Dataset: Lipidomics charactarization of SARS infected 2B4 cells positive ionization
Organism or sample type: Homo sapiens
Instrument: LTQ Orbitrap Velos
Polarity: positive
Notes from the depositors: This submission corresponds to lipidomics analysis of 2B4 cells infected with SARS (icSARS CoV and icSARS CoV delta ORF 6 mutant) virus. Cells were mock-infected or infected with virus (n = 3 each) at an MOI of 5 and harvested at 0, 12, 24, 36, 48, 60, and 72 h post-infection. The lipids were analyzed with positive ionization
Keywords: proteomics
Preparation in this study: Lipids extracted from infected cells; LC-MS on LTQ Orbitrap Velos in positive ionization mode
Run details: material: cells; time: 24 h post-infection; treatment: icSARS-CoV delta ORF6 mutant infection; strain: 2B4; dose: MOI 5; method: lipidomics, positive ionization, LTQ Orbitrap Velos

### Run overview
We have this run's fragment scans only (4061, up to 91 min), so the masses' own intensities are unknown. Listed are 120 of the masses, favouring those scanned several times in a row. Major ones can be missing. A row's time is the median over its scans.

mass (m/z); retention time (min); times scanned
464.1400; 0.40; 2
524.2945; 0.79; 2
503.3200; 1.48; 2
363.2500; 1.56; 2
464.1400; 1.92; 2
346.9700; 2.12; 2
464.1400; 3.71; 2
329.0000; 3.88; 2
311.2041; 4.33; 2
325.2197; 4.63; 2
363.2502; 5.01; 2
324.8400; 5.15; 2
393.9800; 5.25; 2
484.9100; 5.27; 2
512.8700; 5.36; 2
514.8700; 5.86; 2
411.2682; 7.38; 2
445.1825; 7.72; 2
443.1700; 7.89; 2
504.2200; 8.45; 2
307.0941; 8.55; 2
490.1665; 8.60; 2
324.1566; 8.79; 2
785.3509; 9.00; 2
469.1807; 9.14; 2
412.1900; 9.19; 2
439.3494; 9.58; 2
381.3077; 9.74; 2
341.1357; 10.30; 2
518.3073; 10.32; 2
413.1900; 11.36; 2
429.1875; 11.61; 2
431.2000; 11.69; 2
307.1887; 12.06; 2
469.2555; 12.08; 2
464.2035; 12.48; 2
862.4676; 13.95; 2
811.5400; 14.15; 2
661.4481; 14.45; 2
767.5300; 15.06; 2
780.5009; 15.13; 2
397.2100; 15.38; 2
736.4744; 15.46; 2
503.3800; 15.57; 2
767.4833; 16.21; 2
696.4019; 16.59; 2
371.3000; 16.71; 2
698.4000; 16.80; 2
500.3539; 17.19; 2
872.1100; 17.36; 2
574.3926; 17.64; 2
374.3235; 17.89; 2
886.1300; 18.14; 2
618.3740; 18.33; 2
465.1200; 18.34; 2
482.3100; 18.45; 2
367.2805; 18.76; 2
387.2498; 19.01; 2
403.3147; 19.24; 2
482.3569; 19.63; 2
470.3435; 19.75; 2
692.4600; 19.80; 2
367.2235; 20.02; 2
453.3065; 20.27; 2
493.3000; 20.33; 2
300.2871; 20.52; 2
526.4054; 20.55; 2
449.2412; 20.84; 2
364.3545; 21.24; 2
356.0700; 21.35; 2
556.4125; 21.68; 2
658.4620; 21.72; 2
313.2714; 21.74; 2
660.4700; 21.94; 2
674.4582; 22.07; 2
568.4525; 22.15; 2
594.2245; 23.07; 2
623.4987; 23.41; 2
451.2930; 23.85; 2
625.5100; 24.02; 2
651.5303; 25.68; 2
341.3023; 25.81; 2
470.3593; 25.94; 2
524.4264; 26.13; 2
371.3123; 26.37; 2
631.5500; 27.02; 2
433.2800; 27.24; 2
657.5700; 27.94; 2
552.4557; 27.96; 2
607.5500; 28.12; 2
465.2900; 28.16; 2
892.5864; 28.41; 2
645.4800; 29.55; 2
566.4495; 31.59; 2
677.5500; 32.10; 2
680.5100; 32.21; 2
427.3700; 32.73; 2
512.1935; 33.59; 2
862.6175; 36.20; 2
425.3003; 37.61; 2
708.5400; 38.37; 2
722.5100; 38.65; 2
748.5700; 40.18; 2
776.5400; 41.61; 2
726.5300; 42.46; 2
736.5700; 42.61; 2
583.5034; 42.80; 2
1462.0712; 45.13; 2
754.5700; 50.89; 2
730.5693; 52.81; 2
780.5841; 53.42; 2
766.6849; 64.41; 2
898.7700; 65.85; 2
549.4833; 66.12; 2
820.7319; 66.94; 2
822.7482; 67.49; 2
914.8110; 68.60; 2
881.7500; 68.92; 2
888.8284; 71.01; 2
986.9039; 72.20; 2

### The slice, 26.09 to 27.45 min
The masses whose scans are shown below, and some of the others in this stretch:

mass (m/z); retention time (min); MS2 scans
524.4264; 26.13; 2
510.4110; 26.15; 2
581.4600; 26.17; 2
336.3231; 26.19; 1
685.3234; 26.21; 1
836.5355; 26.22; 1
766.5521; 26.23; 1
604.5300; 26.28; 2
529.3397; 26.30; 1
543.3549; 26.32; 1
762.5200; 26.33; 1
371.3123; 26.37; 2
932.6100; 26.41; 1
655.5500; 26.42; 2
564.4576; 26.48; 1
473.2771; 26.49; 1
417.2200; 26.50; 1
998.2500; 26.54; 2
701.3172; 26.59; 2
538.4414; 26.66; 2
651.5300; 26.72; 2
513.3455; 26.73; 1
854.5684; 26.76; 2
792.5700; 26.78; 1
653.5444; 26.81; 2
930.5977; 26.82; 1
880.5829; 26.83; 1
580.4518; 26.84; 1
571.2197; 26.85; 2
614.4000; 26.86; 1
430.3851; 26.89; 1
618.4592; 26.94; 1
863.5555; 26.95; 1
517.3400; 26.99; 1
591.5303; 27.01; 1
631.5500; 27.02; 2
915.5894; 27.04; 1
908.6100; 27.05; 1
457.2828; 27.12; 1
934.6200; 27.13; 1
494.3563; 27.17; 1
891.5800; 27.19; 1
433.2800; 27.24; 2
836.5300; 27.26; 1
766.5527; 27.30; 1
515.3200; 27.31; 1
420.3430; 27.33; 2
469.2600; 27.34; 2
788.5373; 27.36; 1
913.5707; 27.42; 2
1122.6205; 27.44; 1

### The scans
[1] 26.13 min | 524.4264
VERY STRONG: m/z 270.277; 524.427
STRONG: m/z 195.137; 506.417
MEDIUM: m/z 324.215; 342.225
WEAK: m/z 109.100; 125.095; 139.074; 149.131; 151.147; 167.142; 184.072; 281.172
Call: Tentative composition C31H58NO5+.
Assigned peaks:
109.100: C8H13+
139.074: C8H11O2+
149.131: C11H17+
151.147: C11H19+
167.142: C11H19O+
195.137: C12H19O2+
270.277: C17H36NO+
281.172: C16H25O4+
324.215: C18H30NO4+
342.225: C18H32NO5+ (loss of C13H26)
506.417: C31H56NO4+ (loss of H2O)
524.427: C31H58NO5+ (precursor)

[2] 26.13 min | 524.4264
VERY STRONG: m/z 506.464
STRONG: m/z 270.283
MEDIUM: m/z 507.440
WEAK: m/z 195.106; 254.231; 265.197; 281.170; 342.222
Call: Tentative composition C31H58NO5+. This scan alone may not settle the call.

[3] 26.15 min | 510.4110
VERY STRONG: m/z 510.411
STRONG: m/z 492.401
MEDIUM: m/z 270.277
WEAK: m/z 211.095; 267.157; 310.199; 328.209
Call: Ion formula C30H56NO5+; adduct and structure open.
Assigned peaks:
211.095: C11H15O4+
270.277: C17H36NO+
310.199: C17H28NO4+
492.401: C30H54NO4+ (loss of H2O)
510.411: C30H56NO5+ (precursor)

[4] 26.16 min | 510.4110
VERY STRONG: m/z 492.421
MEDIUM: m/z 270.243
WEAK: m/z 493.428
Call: Tentative composition C30H56NO5+. This scan alone may not settle the call. Some main peaks are unassigned, so the spectrum may be mixed.

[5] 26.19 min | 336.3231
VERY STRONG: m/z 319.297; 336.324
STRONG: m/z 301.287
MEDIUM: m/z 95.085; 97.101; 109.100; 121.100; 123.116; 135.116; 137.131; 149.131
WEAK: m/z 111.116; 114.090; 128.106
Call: Ion formula C22H42NO+; adduct and structure open.
Assigned peaks:
95.085: C7H11+
97.101: C7H13+
109.100: C8H13+
111.116: C8H15+
114.090: C6H12NO+
121.100: C9H13+
123.116: C9H15+
128.106: C7H14NO+
135.116: C10H15+
137.131: C10H17+ (loss of C12H25NO)
149.131: C11H17+ (loss of C11H25NO)
301.287: C22H37+ (loss of H2O + NH3)
319.297: C22H39O+ (loss of NH3)
336.324: C22H42NO+ (precursor)

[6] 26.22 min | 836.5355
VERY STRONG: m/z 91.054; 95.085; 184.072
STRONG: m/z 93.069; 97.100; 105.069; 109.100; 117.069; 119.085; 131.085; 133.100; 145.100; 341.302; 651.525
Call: [M+H]+ of PS 40:6, C46H78NO10P.
Assigned peaks:
91.054: C7H7+
93.069: C7H9+
95.085: C7H11+
97.100: C7H13+
105.069: C8H9+
109.100: C8H13+
117.069: C9H9+
119.085: C9H11+
131.085: C10H11+
133.100: C10H13+
145.100: C11H13+
184.072: C5H15NO4P+
341.302: C21H41O3+

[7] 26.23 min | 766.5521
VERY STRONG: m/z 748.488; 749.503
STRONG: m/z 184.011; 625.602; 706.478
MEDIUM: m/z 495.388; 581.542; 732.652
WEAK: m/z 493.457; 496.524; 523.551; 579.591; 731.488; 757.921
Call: Tentative composition C40H81NO10P+. This scan alone may not settle the call. Some main peaks are unassigned, so the spectrum may be mixed.

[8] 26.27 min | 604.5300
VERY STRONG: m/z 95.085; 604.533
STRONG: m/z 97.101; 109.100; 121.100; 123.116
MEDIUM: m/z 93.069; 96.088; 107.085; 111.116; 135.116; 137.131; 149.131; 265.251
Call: Fragments with one fitting formula: 149.131 C11H17+, 137.131 C10H17+, 135.116 C10H15+, 123.116 C9H15+, 121.100 C9H13+, 111.116 C8H15+, 109.100 C8H13+, 107.085 C8H11+, 97.101 C7H13+, 95.085 C7H11+, 93.069 C7H9+. Candidate ion formulas, none certain: C35H74NO4S+ 0.11.

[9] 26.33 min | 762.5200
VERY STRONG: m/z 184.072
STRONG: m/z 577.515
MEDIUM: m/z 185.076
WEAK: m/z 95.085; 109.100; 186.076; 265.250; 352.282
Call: Lipid: PS 34:1 (C40H76NO10P, [M+H]+).
Assigned peaks:
95.085: C7H11+
577.515: C37H69O4+ (loss of C3H8NO6P)

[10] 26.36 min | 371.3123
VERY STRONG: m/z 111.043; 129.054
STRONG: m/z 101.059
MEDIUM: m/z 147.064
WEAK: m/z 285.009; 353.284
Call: [M+H]+ of C22H42O4, probably Di(2-ethylhexyl) adipate, CCCCC(CC)COC(=O)CCCCC(=O)OCC(CC)CCCC. Likely class: Fatty Acyls.
Assigned peaks:
101.059: C5H9O2+
111.043: C6H7O2+
129.054: C6H9O3+
147.064: C6H11O4+
Chance of each structure for C22H42O4 [M+H]+:
Di(2-ethylhexyl) adipate, CCCCC(CC)COC(=O)CCCCC(=O)OCC(CC)CCCC 76%
Dioctyl adipate, CCCCCCCCOC(=O)CCCCC(=O)OCCCCCCCC 7%
none of these 17%

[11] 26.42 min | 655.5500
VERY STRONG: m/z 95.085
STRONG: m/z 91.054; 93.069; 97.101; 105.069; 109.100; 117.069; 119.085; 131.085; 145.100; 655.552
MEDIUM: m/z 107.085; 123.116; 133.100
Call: Fragments with one fitting formula: 145.100 C11H13+, 133.100 C10H13+, 131.085 C10H11+, 123.116 C9H15+, 119.085 C9H11+, 117.069 C9H9+, 109.100 C8H13+, 107.085 C8H11+, 105.069 C8H9+, 97.101 C7H13+, 95.085 C7H11+, 93.069 C7H9+, 91.054 C7H7+.

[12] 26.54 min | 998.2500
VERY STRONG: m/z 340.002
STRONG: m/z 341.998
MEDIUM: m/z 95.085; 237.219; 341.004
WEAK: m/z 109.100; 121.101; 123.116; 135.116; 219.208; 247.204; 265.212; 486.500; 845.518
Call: Fragments with one fitting formula: 135.116 C10H15+, 123.116 C9H15+, 121.101 C9H13+, 109.100 C8H13+, 95.085 C7H11+.

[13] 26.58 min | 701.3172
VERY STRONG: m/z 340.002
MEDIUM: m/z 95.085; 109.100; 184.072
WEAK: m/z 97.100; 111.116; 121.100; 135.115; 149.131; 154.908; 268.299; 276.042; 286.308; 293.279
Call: Fragments with one fitting formula: 149.131 C11H17+, 135.115 C10H15+, 121.100 C9H13+, 109.100 C8H13+, 97.100 C7H13+, 95.085 C7H11+.

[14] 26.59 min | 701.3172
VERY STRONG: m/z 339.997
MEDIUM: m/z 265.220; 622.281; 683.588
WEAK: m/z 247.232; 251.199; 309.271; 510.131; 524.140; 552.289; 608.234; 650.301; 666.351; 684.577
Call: Candidate ion formulas, none certain: C41H47F2N2O4S+ 0.84. If right, neutral C41H46F2N2O4S, [M+H]+.

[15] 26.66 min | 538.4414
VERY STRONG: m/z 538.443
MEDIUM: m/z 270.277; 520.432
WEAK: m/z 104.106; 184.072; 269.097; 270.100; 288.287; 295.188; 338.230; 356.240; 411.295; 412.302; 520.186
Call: Tentative composition C32H60NO5+.
Assigned peaks:
104.106: C5H14NO+
270.277: C17H36NO+
288.287: C17H38NO2+
295.188: C17H27O4+
338.230: C19H32NO4+
356.240: C19H34NO5+ (loss of C13H26)
520.432: C32H58NO4+ (loss of H2O)
538.443: C32H60NO5+ (precursor)

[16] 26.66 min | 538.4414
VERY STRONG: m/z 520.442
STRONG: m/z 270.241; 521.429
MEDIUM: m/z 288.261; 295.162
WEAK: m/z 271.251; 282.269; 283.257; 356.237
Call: Tentative composition C32H60NO5+. This scan alone may not settle the call.

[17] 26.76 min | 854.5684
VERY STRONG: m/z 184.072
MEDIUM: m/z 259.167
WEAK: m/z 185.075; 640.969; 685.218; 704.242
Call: Tentative composition C43H85NO13P+.
Assigned peaks:
184.072: C5H15NO4P+
259.167: C17H23O2+

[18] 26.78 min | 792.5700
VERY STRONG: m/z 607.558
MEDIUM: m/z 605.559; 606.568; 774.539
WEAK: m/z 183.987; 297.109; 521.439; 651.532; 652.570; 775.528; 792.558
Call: PS 36:0, C42H82NO10P, [M+H]+; phosphatidylserine by its class-specific fragments.
Assigned peaks:
605.559: C36H78O4P+ (loss of C6H5NO6)

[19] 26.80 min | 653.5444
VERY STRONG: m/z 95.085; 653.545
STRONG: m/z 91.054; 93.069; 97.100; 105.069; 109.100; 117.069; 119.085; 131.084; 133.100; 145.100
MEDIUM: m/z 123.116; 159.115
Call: Ion formula C43H73O4+; adduct and structure open. Likely class: Glycerolipids.
Assigned peaks:
91.054: C7H7+
93.069: C7H9+
95.085: C7H11+
97.100: C7H13+
105.069: C8H9+
109.100: C8H13+
117.069: C9H9+
119.085: C9H11+
123.116: C9H15+
131.084: C10H11+
133.100: C10H13+
145.100: C11H13+
159.115: C12H15+
653.545: C43H73O4+ (precursor)

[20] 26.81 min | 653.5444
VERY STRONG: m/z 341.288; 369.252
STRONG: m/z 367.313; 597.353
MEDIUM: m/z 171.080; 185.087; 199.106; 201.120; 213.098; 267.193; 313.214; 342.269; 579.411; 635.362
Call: Ion formula C43H73O4+; adduct and structure open. This scan alone may not settle the call. Some main peaks are unassigned, so the spectrum may be mixed.

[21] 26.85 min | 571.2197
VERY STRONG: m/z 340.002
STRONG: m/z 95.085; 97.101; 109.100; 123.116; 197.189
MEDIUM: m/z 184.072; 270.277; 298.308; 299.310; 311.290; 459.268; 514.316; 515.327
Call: Fragments with one fitting formula: 123.116 C9H15+, 109.100 C8H13+, 97.101 C7H13+, 95.085 C7H11+.

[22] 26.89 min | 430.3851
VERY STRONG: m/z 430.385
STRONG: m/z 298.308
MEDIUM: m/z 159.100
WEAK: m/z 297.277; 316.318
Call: Tentative composition C25H52NO4+.
Assigned peaks:
159.100: C8H15O3+
298.308: C19H40NO+ (loss of C6H12O3)
316.318: C19H42NO2+ (loss of C6H10O2)
430.385: C25H52NO4+ (precursor)

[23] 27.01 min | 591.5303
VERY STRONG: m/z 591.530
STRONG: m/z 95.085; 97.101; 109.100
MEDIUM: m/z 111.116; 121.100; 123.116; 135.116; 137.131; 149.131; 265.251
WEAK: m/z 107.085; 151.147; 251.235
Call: Ion formula C38H71O4+; adduct and structure open. Likely class: Glycerolipids.
Assigned peaks:
95.085: C7H11+
97.101: C7H13+
107.085: C8H11+
109.100: C8H13+
111.116: C8H15+
121.100: C9H13+
123.116: C9H15+
135.116: C10H15+
137.131: C10H17+
149.131: C11H17+
151.147: C11H19+
251.235: C17H31O+
265.251: C18H33O+
591.530: C38H71O4+ (precursor)

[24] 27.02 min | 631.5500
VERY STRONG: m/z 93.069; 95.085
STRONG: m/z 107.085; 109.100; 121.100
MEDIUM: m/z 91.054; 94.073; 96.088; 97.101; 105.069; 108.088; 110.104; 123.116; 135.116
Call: Fragments with one fitting formula: 135.116 C10H15+, 123.116 C9H15+, 121.100 C9H13+, 109.100 C8H13+, 107.085 C8H11+, 105.069 C8H9+, 97.101 C7H13+, 95.085 C7H11+, 93.069 C7H9+, 91.054 C7H7+. Candidate ion formulas, none certain: C43H71N2O+ 0.13.

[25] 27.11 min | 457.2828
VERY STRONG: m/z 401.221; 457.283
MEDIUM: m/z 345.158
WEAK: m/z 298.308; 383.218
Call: C28H42O3P+; most likely C28H41O3P as [M+H]+. No structure assigned.
Assigned peaks:
345.158: C20H26O3P+ (loss of C8H16)
401.221: C24H34O3P+ (loss of C4H8)
457.283: C28H42O3P+ (precursor)
Chance of each structure for C28H41O3P [M+H]+:
CC(C)(C)c1cc(C(C)(C)C)c2op(O)oc3c(C(C)(C)C)cc(C(C)(C)C)cc3c2c1 27%
none of these 73%

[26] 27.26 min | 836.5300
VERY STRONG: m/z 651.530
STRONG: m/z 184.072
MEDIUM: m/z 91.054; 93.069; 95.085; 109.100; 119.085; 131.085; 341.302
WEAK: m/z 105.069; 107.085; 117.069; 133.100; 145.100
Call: Fragments with one fitting formula: 145.100 C11H13+, 133.100 C10H13+, 131.085 C10H11+, 119.085 C9H11+, 117.069 C9H9+, 109.100 C8H13+, 107.085 C8H11+, 105.069 C8H9+, 95.085 C7H11+, 93.069 C7H9+, 91.054 C7H7+.

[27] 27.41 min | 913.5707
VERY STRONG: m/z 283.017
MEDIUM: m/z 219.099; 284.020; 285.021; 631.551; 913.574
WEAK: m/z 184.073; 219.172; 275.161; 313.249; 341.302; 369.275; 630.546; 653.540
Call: C47H87NaO13P+; most likely C47H87O13P as [M+Na]+. No structure assigned. Likely class: Glycerophospholipids.
Assigned peaks:
219.099: C13H15O3+
219.172: C15H23O+
275.161: C15H24NaO3+
283.017: C6H13NaO9P+
313.249: C20H34NaO+
341.302: C21H41O3+
369.275: C25H37O2+
913.574: C47H87NaO13P+ (precursor)

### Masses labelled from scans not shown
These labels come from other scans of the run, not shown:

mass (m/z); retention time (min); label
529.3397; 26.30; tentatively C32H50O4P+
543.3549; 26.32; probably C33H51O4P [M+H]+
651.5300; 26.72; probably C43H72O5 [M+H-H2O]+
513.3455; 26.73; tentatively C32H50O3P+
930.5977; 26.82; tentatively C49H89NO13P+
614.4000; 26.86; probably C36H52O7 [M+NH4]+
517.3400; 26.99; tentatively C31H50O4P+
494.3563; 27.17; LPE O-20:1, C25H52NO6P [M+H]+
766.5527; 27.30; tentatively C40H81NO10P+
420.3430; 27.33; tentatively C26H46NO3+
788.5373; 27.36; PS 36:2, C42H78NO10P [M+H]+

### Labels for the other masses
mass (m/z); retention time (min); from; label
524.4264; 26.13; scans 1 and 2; tentatively C31H58NO5+
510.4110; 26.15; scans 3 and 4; C30H56NO5+
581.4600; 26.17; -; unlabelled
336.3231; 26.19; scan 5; C22H42NO+
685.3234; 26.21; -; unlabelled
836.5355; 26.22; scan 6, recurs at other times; PS 40:6, C46H78NO10P [M+H]+ (perhaps background, or a peak's tail)
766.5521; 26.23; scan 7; tentatively C40H81NO10P+ (the spectrum may be mixed)
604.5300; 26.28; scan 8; unlabelled
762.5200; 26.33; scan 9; PS 34:1, C40H76NO10P [M+H]+
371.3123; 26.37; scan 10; likely Di(2-ethylhexyl) adipate, C22H42O4 [M+H]+, usually a lab contaminant
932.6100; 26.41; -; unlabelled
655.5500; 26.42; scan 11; unlabelled
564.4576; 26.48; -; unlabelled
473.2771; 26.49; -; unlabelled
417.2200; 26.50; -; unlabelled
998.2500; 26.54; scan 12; unlabelled
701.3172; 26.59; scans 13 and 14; unlabelled
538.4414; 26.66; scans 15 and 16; tentatively C32H60NO5+
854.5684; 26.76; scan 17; tentatively C43H85NO13P+
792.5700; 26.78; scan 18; PS 36:0, C42H82NO10P [M+H]+
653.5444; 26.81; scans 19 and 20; C43H73O4+
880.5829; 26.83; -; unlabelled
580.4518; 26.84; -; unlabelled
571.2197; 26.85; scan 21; unlabelled
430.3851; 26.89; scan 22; tentatively C25H52NO4+
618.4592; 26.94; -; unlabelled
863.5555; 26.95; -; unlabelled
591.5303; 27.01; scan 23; C38H71O4+
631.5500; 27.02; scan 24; unlabelled
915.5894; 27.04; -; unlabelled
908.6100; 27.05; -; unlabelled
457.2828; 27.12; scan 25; probably C28H41O3P [M+H]+
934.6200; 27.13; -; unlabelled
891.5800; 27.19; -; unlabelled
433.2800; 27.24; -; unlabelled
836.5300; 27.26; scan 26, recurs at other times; unlabelled (perhaps background, or a peak's tail)
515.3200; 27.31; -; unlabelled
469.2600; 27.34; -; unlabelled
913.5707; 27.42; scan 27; probably C47H87O13P [M+Na]+
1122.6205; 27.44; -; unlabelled